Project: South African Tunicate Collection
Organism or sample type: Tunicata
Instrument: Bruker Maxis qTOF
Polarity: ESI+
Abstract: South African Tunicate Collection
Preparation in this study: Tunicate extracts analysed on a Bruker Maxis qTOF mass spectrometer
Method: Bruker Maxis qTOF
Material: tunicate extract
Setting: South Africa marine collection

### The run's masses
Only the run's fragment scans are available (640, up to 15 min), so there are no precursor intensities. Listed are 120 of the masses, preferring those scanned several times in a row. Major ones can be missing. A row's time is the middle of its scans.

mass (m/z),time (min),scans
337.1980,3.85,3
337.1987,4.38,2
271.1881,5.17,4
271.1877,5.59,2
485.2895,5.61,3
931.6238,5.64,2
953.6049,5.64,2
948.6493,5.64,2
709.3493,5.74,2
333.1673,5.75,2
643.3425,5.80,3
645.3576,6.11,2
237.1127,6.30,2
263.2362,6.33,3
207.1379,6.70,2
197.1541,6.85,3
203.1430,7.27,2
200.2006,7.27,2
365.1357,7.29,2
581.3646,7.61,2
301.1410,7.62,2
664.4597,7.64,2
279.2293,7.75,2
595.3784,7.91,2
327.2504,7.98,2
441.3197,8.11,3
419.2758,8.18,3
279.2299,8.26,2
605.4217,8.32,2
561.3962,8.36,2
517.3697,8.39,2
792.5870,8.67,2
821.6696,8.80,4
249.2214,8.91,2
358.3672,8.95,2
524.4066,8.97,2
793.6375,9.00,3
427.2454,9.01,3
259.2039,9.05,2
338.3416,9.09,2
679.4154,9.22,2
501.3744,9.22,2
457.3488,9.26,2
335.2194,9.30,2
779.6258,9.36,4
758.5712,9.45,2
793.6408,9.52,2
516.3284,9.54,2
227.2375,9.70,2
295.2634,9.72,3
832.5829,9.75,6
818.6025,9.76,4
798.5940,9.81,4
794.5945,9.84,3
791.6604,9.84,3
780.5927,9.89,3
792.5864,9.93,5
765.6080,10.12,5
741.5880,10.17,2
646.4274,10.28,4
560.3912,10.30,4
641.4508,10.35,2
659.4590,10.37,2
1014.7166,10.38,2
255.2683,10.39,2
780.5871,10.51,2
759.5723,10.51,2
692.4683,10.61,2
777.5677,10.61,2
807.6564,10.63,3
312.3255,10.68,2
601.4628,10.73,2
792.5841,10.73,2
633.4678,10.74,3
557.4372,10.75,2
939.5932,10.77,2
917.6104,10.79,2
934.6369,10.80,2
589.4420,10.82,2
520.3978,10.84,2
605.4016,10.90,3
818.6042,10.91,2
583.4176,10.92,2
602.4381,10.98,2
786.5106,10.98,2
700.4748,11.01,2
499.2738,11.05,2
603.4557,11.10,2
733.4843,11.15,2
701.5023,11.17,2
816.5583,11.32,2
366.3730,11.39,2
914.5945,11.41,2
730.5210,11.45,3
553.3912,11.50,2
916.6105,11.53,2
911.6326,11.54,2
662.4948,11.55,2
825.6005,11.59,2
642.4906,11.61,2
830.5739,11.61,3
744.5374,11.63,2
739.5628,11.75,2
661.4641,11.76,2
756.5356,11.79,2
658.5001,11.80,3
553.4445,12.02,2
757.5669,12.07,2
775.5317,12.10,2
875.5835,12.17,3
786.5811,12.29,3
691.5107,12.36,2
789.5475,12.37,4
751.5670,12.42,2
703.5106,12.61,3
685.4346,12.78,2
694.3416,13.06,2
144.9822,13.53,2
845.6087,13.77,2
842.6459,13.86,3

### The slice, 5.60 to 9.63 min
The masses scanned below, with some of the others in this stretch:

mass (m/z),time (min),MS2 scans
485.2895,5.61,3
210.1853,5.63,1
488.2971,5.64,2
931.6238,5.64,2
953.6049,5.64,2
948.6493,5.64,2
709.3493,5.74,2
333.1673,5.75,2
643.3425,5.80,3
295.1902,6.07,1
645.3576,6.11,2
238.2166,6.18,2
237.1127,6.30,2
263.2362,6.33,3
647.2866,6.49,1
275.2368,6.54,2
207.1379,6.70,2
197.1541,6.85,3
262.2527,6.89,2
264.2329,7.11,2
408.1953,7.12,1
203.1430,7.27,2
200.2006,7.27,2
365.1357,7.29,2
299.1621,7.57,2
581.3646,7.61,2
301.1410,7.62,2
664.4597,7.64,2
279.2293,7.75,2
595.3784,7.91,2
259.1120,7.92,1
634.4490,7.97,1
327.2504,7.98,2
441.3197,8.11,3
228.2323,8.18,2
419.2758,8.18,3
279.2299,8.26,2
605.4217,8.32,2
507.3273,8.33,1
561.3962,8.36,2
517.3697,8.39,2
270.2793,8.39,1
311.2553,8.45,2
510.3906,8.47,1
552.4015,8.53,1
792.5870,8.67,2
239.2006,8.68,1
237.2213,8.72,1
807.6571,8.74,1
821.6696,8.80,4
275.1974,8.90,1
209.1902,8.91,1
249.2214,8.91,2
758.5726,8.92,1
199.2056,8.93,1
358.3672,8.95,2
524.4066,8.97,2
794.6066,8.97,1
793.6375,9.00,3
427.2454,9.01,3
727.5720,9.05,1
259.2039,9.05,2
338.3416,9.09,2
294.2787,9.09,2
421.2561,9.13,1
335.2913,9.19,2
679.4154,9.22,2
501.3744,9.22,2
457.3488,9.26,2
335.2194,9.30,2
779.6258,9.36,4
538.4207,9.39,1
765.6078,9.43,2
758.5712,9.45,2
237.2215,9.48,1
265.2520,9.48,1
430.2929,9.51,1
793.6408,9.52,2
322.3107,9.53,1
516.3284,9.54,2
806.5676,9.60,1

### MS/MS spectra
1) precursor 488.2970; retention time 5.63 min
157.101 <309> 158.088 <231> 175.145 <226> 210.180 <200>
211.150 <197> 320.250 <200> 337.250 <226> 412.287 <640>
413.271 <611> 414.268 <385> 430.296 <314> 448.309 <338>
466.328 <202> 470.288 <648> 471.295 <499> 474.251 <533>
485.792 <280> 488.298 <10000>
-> Composition C26H43NNaO6+; not identified further. Estimated probability 0.97. Likely class: Steroids and steroid derivatives.
Annotated peaks: m/z 488.298 C26H43NNaO6+ (precursor); m/z 470.288 C26H41NNaO5+ (H2O lost); m/z 448.309 C26H42NO5+ (HNaO lost); m/z 414.268 C25H36NO4+; m/z 413.271 C26H37O4+; m/z 412.287 C26H38NO3+; m/z 337.250 C22H34NaO+; m/z 211.150 C16H19+; m/z 157.101 C12H13+

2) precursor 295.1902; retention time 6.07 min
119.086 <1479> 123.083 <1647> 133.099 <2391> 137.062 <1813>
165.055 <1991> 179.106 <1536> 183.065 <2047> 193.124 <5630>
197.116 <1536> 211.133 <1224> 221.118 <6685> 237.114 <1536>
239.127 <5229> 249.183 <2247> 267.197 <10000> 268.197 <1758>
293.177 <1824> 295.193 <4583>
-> Composition C17H27O4+; not identified further. Estimated probability 0.99.
Annotated peaks: m/z 295.193 C17H27O4+ (precursor); m/z 267.197 C16H27O3+ (CO lost); m/z 239.127 C13H19O4+ (C4H8 lost); m/z 237.114 C13H17O4+ (C4H10 lost); m/z 221.118 C13H17O3+ (C4H10O lost); m/z 211.133 C12H19O3+ (C5H8O lost); m/z 193.124 C12H17O2+; m/z 183.065 C9H11O4+; m/z 179.106 C11H15O2+; m/z 165.055 C9H9O3+; m/z 119.086 C9H11+

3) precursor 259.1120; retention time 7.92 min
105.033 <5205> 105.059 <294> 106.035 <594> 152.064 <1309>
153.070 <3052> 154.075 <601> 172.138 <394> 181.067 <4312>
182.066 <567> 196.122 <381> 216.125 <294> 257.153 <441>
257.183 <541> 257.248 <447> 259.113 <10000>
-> Likely formula C19H14O ([M+H]+, ion C19H15O+). Estimated probability 0.94. Likely class: Benzene and substituted derivatives.
Structure candidates for C19H14O [M+H]+, most likely first: O=C(c1ccccc1)c1ccc(-c2ccccc2)cc1, p=0.42; O=C(c1ccccc1)c1ccc2c3c(cccc13)CC2, p=0.03; other, p=0.55
Annotated peaks: m/z 259.113 C19H15O+ (precursor); m/z 153.070 C12H9+; m/z 105.033 C7H5O+

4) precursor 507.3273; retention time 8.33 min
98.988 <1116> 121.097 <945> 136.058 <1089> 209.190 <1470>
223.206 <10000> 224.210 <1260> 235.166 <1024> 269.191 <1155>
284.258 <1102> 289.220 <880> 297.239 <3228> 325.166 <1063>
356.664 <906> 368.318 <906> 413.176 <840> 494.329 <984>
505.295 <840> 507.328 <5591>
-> No annotation.

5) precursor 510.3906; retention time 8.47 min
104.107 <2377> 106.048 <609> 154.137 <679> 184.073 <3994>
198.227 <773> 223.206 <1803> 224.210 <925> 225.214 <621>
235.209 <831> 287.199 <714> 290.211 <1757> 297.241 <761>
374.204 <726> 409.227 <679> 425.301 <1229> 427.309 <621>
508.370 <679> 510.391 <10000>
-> A weak lead: LPC O-18:0, C26H56NO6P, [M+H]+. Estimated probability 0.53.
Annotated peaks: m/z 510.391 C26H57NO6P+ (precursor); m/z 425.301 C21H46O6P+ (C5H11N lost); m/z 223.206 C15H27O+; m/z 184.073 C5H15NO4P+; m/z 104.107 C5H14NO+

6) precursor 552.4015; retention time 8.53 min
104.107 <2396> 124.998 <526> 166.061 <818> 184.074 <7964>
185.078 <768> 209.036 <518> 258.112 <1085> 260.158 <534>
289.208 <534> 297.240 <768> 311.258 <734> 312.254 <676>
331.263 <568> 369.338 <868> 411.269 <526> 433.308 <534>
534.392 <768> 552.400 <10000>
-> lysophosphatidylcholine; LPC 20:0; C28H58NO7P; [M+H]+.
Annotated peaks: m/z 552.400 C28H59NO7P+ (precursor); m/z 534.392 C28H57NO6P+ (H2O lost); m/z 433.308 C23H46O5P+; m/z 369.338 C23H45O3+; m/z 312.254 C18H34NO3+; m/z 311.258 C19H35O3+; m/z 209.036 C10H10O3P+; m/z 184.074 C5H15NO4P+; m/z 104.107 C5H14NO+

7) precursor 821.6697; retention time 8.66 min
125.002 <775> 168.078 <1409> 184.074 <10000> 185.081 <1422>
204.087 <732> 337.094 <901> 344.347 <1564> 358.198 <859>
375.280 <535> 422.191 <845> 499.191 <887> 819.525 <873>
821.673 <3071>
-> Ion formula probably C45H94N2O8P+. Estimated probability 0.62.
Annotated peaks: m/z 821.673 C45H94N2O8P+ (precursor); m/z 358.198 C14H33NO7P+; m/z 204.087 C8H14NO5+; m/z 185.081 C9H13O4+; m/z 184.074 C5H15NO4P+; m/z 168.078 C5H15NO3P+

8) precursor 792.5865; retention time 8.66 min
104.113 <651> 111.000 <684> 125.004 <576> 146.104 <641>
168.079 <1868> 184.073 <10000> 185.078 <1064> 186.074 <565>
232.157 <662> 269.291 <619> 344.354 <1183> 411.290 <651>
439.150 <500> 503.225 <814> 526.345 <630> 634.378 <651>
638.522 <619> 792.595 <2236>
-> ether phosphatidylcholine; PC O-38:6; C46H82NO7P; [M+H]+. Sum composition; the individual chains are not resolved.
Annotated peaks: m/z 792.595 C46H83NO7P+ (precursor); m/z 344.354 C21H46NO2+; m/z 184.073 C5H15NO4P+; m/z 168.079 C5H15NO3P+

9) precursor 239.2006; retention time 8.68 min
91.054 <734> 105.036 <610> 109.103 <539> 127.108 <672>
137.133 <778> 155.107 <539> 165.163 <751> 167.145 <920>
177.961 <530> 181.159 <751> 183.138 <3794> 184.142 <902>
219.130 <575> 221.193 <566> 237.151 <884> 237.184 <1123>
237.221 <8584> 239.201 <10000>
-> Likely formula C15H26O2 ([M+H]+, ion C15H27O2+).

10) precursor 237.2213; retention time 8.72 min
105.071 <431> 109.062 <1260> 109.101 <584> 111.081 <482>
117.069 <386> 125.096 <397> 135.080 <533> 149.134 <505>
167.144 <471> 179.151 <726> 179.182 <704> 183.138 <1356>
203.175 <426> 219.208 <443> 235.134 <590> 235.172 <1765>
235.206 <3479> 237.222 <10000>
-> Composition C16H29O+; not identified further.

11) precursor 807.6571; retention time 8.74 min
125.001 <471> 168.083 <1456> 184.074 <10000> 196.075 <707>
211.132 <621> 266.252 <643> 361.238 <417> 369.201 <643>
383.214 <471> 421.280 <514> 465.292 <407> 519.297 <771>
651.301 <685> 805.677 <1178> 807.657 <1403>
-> Likely formula C44H88NO8P ([M+NH4]+, ion C44H92N2O8P+). Estimated probability 0.79.
Annotated peaks: m/z 807.657 C44H92N2O8P+ (precursor); m/z 361.238 C22H33O4+; m/z 211.132 C12H19O3+; m/z 184.074 C5H15NO4P+; m/z 125.001 C2H6O4P+

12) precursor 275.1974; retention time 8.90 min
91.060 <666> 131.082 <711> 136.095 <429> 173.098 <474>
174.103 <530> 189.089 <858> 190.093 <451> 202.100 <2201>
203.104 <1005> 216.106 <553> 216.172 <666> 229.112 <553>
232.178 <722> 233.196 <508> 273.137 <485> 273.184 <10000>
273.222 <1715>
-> Ion formula probably C16H28NaO2+. Another ion of the same compound would help confirm this.

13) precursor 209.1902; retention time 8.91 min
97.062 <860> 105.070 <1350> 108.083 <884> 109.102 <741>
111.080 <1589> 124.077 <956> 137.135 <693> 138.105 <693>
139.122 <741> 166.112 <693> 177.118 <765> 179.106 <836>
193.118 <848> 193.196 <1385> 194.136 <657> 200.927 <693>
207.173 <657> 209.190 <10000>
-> Composition C14H25O+; not identified further.

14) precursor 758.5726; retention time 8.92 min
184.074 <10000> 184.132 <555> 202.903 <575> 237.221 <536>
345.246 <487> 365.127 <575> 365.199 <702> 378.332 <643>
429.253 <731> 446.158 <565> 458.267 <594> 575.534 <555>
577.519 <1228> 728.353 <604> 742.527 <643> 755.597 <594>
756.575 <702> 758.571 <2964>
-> PC 34:2, C42H80NO8P, [M+H]+; phosphatidylcholine by its class-specific fragments.
Annotated peaks: m/z 758.571 C42H81NO8P+ (precursor); m/z 577.519 C37H69O4+; m/z 458.267 C23H41NO6P+; m/z 237.221 C16H29O+; m/z 184.074 C5H15NO4P+

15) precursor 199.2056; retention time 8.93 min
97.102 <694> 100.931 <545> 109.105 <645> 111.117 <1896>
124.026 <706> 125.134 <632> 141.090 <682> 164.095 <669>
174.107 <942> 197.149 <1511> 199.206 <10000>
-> Ion formula probably C13H27O+.

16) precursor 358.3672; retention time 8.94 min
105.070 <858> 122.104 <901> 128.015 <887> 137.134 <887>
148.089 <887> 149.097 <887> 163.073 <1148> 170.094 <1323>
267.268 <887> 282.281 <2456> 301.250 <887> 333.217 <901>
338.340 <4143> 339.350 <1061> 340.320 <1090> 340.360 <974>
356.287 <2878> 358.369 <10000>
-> Ion formula probably C22H48NO2+.

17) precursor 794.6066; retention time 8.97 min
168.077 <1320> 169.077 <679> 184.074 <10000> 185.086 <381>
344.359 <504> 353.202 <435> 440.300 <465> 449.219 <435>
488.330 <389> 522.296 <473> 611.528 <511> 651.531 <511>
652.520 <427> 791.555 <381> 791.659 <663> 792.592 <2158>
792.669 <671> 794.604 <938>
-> Level 3: PC O-38:5 | C46H84NO7P | [M+H]+.
Annotated peaks: m/z 794.604 C46H85NO7P+ (precursor); m/z 184.074 C5H15NO4P+

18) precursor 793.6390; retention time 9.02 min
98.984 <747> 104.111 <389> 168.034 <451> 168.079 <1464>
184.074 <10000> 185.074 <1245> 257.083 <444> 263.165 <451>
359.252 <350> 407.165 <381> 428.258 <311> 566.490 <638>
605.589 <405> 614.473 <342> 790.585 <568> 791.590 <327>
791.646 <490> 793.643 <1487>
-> Composition C43H90N2O8P+; not identified further. Estimated probability 0.98. Likely class: Glycerophospholipids.
Annotated peaks: m/z 793.643 C43H90N2O8P+ (precursor); m/z 605.589 C40H77O3+; m/z 566.490 C31H69NO5P+; m/z 263.165 C16H23O3+; m/z 184.074 C5H15NO4P+; m/z 168.079 C5H15NO3P+; m/z 98.984 H4O4P+

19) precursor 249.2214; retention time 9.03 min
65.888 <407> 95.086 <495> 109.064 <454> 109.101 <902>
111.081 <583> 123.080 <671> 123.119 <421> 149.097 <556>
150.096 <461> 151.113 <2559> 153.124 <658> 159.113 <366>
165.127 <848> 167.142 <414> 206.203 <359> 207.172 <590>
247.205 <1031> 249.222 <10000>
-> Composition C17H29O+; not identified further. Estimated probability 0.98.
Annotated peaks: m/z 249.222 C17H29O+ (precursor); m/z 165.127 C11H17O+ (C6H12 lost); m/z 151.113 C10H15O+ (C7H14 lost); m/z 149.097 C10H13O+; m/z 123.080 C8H11O+; m/z 111.081 C7H11O+; m/z 109.101 C8H13+; m/z 95.086 C7H11+

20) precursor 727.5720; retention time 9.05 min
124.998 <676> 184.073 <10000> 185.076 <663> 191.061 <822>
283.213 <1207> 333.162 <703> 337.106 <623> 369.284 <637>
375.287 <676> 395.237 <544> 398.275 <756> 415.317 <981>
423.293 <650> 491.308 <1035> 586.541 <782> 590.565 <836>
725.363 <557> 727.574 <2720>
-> sphingomyelin; SM 36:3;O2; C41H79N2O6P; [M+H]+.
Annotated peaks: m/z 727.574 C41H80N2O6P+ (precursor); m/z 590.565 C35H77NO3P+; m/z 283.213 C12H32N2O3P+; m/z 191.061 C13H7N2+; m/z 184.073 C5H15NO4P+; m/z 124.998 C4HN2O3+

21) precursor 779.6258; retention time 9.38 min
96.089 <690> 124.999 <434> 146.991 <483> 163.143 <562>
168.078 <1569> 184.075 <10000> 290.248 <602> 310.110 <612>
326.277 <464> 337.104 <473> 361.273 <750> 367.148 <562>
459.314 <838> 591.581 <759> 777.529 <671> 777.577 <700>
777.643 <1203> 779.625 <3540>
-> Likely the lipid PC 34:0 (C42H84NO8P, [M+NH4]+). Estimated probability 0.74.
Annotated peaks: m/z 779.625 C42H88N2O8P+ (precursor); m/z 591.581 C38H75N2O2+; m/z 290.248 C19H32NO+; m/z 168.078 C5H15NO3P+

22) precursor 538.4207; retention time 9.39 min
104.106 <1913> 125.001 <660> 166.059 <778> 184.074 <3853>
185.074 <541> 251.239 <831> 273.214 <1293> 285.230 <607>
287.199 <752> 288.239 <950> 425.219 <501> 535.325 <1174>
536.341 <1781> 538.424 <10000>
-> Likely formula C28H60NO6P ([M+H]+, ion C28H61NO6P+). Estimated probability 0.81.
Structure candidates for C28H60NO6P [M+H]+, most likely first: CCCCCCCCCCCCCCCCCCOCC(COP(=O)([O-])OCC[N+](C)(C)C)OCC, p=0.13; CCCCCCCCCCCCCCCCCCCOCC(COP(=O)([O-])OCC[N+](C)(C)C)OC, p=0.06; other, p=0.81
Annotated peaks: m/z 538.424 C28H61NO6P+ (precursor); m/z 287.199 C19H27O2+; m/z 251.239 C17H31O+; m/z 184.074 C5H15NO4P+; m/z 125.001 C2H6O4P+; m/z 104.106 C5H14NO+

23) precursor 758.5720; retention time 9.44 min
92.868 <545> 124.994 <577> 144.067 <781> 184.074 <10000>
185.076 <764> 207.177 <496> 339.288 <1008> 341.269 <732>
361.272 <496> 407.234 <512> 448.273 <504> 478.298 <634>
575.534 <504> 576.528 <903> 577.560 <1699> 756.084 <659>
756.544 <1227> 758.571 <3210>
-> Fragments are those of a phosphatidylcholine. Mass fits PC 34:2, C42H80NO8P, as [M+H]+.
Annotated peaks: m/z 758.571 C42H81NO8P+ (precursor); m/z 361.272 C23H37O3+; m/z 341.269 C20H37O4+; m/z 339.288 C21H39O3+; m/z 184.074 C5H15NO4P+

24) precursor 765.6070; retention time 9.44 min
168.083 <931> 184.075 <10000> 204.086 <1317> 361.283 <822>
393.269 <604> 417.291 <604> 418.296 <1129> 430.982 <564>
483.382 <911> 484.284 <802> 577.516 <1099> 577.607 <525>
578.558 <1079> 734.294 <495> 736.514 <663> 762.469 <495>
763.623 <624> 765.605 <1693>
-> Ion formula probably C41H86N2O8P+. This scan alone may not settle the call. Estimated probability 0.69.
Annotated peaks: m/z 765.605 C41H86N2O8P+ (precursor); m/z 577.607 C38H77N2O+; m/z 483.382 C25H56O6P+; m/z 418.296 C25H40NO4+; m/z 204.086 C8H14NO5+

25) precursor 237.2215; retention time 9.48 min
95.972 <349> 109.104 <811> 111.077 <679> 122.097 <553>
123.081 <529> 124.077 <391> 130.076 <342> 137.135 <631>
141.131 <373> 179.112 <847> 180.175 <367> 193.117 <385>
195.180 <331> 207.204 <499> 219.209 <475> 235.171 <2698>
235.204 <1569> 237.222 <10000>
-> Likely formula C16H28O ([M+H]+, ion C16H29O+).

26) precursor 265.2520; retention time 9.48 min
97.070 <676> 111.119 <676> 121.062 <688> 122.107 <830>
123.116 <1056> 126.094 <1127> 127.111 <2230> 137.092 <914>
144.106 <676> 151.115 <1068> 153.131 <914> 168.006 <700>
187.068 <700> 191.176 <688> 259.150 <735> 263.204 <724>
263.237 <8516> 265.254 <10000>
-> Ion formula probably C18H33O+.

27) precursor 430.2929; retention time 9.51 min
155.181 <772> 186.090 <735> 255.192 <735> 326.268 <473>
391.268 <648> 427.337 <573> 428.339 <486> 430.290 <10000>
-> Likely formula C24H41NO4 ([M+Na]+, ion C24H41NNaO4+). Another ion of the same compound would help confirm this. Estimated probability 0.77.
Annotated peaks: m/z 430.290 C24H41NNaO4+ (precursor); m/z 255.192 C13H28NaO3+; m/z 186.090 C10H13NNaO+; m/z 155.181 C11H23+

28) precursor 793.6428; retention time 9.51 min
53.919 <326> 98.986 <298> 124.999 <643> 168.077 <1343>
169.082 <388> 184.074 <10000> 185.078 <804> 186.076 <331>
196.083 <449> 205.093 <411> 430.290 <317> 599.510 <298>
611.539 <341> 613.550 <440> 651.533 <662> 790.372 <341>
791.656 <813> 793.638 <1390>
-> Ion formula probably C43H90N2O8P+. Estimated probability 0.65.
Annotated peaks: m/z 793.638 C43H90N2O8P+ (precursor); m/z 651.533 C36H76O7P+; m/z 184.074 C5H15NO4P+

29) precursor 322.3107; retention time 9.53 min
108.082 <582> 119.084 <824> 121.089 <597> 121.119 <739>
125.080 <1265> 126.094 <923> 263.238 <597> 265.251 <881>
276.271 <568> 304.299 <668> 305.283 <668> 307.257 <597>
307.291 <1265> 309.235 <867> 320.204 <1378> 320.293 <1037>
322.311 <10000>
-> Ion formula probably C21H40NO+. This scan alone may not settle the call.

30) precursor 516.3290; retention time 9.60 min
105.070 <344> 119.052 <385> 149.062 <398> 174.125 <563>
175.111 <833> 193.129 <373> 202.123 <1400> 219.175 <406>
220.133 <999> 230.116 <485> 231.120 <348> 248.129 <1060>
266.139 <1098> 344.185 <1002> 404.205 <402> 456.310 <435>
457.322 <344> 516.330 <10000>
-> Likely formula C28H47NO6 ([M+Na]+, ion C28H47NNaO6+). This scan alone may not settle the call. Estimated probability 0.83.
Annotated peaks: m/z 516.330 C28H47NNaO6+ (precursor); m/z 456.310 C26H43NNaO4+ (C2H4O2 lost); m/z 404.205 C20H31NNaO6+; m/z 344.185 C18H27NNaO4+; m/z 266.139 C14H20NO4+; m/z 248.129 C14H18NO3+; m/z 231.120 C9H20NaO5+; m/z 219.175 C15H23O+; m/z 202.123 C13H16NO+; m/z 175.111 C12H15O+; m/z 174.125 C10H17NNa+; m/z 105.070 C8H9+

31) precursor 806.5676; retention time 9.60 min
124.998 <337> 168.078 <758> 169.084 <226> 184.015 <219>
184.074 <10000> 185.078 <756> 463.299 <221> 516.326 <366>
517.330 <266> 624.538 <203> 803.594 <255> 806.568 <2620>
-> Level 3: PC 38:6 | C46H80NO8P | [M+H]+. Sum composition; the individual chains are not resolved.
Annotated peaks: m/z 806.568 C46H81NO8P+ (precursor); m/z 184.074 C5H15NO4P+; m/z 168.078 C5H15NO3P+

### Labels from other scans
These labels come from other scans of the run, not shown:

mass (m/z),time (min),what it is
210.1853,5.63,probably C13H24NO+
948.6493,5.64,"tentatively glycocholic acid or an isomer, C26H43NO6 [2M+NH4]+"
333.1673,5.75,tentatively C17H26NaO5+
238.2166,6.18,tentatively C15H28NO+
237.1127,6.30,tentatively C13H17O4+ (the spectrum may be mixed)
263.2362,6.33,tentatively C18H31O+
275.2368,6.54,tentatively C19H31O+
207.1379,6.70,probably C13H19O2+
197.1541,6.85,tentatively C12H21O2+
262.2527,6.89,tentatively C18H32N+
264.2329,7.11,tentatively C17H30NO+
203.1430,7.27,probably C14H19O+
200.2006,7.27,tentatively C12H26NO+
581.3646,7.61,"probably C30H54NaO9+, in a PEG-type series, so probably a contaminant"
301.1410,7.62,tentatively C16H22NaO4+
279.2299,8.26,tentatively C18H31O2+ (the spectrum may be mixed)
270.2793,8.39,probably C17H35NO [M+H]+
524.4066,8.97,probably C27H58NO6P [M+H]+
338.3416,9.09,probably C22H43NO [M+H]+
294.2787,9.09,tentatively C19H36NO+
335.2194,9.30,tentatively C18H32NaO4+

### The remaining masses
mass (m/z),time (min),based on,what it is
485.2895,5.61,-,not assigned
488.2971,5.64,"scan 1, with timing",probably [M+Na]+ of the molecule that gives 948.6493 (tentatively glycocholic acid or an isomer)
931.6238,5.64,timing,probably [2M+H]+ of the molecule that gives 948.6493 (tentatively glycocholic acid or an isomer)
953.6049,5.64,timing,probably [2M+Na]+ of the molecule that gives 948.6493 (tentatively glycocholic acid or an isomer)
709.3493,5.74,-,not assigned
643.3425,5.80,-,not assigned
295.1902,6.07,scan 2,C17H27O4+
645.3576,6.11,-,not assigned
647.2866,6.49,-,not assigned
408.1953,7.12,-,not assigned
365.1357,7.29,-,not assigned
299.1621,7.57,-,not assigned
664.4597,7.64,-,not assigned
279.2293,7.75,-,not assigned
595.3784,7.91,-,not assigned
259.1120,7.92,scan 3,probably C19H14O [M+H]+
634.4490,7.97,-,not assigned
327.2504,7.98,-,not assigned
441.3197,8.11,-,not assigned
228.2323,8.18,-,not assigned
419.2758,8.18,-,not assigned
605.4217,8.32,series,"probably an ethoxylated polymer, in a series 44.026 Da apart in neutral mass"
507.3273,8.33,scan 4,not assigned
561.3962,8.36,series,"probably an ethoxylated polymer, in a series 44.026 Da apart in neutral mass"
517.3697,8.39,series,"probably an ethoxylated polymer, in a series 44.026 Da apart in neutral mass"
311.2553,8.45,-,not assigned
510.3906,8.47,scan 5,"tentatively LPC O-18:0, C26H56NO6P [M+H]+"
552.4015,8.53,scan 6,"LPC 20:0, C28H58NO7P [M+H]+"
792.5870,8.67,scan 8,"PC O-38:6, C46H82NO7P [M+H]+"
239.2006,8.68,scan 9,probably C15H26O2 [M+H]+
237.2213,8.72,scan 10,probably C16H29O+
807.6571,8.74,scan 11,probably C44H88NO8P [M+NH4]+
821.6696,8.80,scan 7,tentatively C45H94N2O8P+
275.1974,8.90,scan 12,tentatively C16H28NaO2+
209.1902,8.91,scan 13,probably C14H25O+
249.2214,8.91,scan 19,C17H29O+
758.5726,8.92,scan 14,"PC 34:2, C42H80NO8P [M+H]+"
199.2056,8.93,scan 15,tentatively C13H27O+
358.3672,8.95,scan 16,tentatively C22H48NO2+
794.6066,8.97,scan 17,"PC O-38:5, C46H84NO7P [M+H]+"
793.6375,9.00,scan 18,C43H90N2O8P+
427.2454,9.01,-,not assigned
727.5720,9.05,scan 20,"SM 36:3;O2, C41H79N2O6P [M+H]+"
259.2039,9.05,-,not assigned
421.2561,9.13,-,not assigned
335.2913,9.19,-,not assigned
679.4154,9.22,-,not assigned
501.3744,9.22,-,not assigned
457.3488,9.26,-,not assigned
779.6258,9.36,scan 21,"likely PC 34:0, C42H84NO8P [M+NH4]+"
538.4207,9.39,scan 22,probably C28H60NO6P [M+H]+
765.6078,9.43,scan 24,tentatively C41H86N2O8P+
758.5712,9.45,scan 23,"PC 34:2, C42H80NO8P [M+H]+"
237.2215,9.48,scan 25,probably C16H28O [M+H]+
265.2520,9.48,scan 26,tentatively C18H33O+
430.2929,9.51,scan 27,probably C24H41NO4 [M+Na]+
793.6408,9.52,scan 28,tentatively C43H90N2O8P+
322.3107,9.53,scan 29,tentatively C21H40NO+
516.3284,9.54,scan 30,probably C28H47NO6 [M+Na]+
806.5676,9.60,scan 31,"PC 38:6, C46H80NO8P [M+H]+"

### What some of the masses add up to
- At 5.64 min, 4 masses probably come from one molecule, tentatively glycocholic acid or an isomer (C26H43NO6): 948.6493 [2M+NH4]+, 488.2971 [M+Na]+, 931.6238 [2M+H]+ and 953.6049 [2M+Na]+.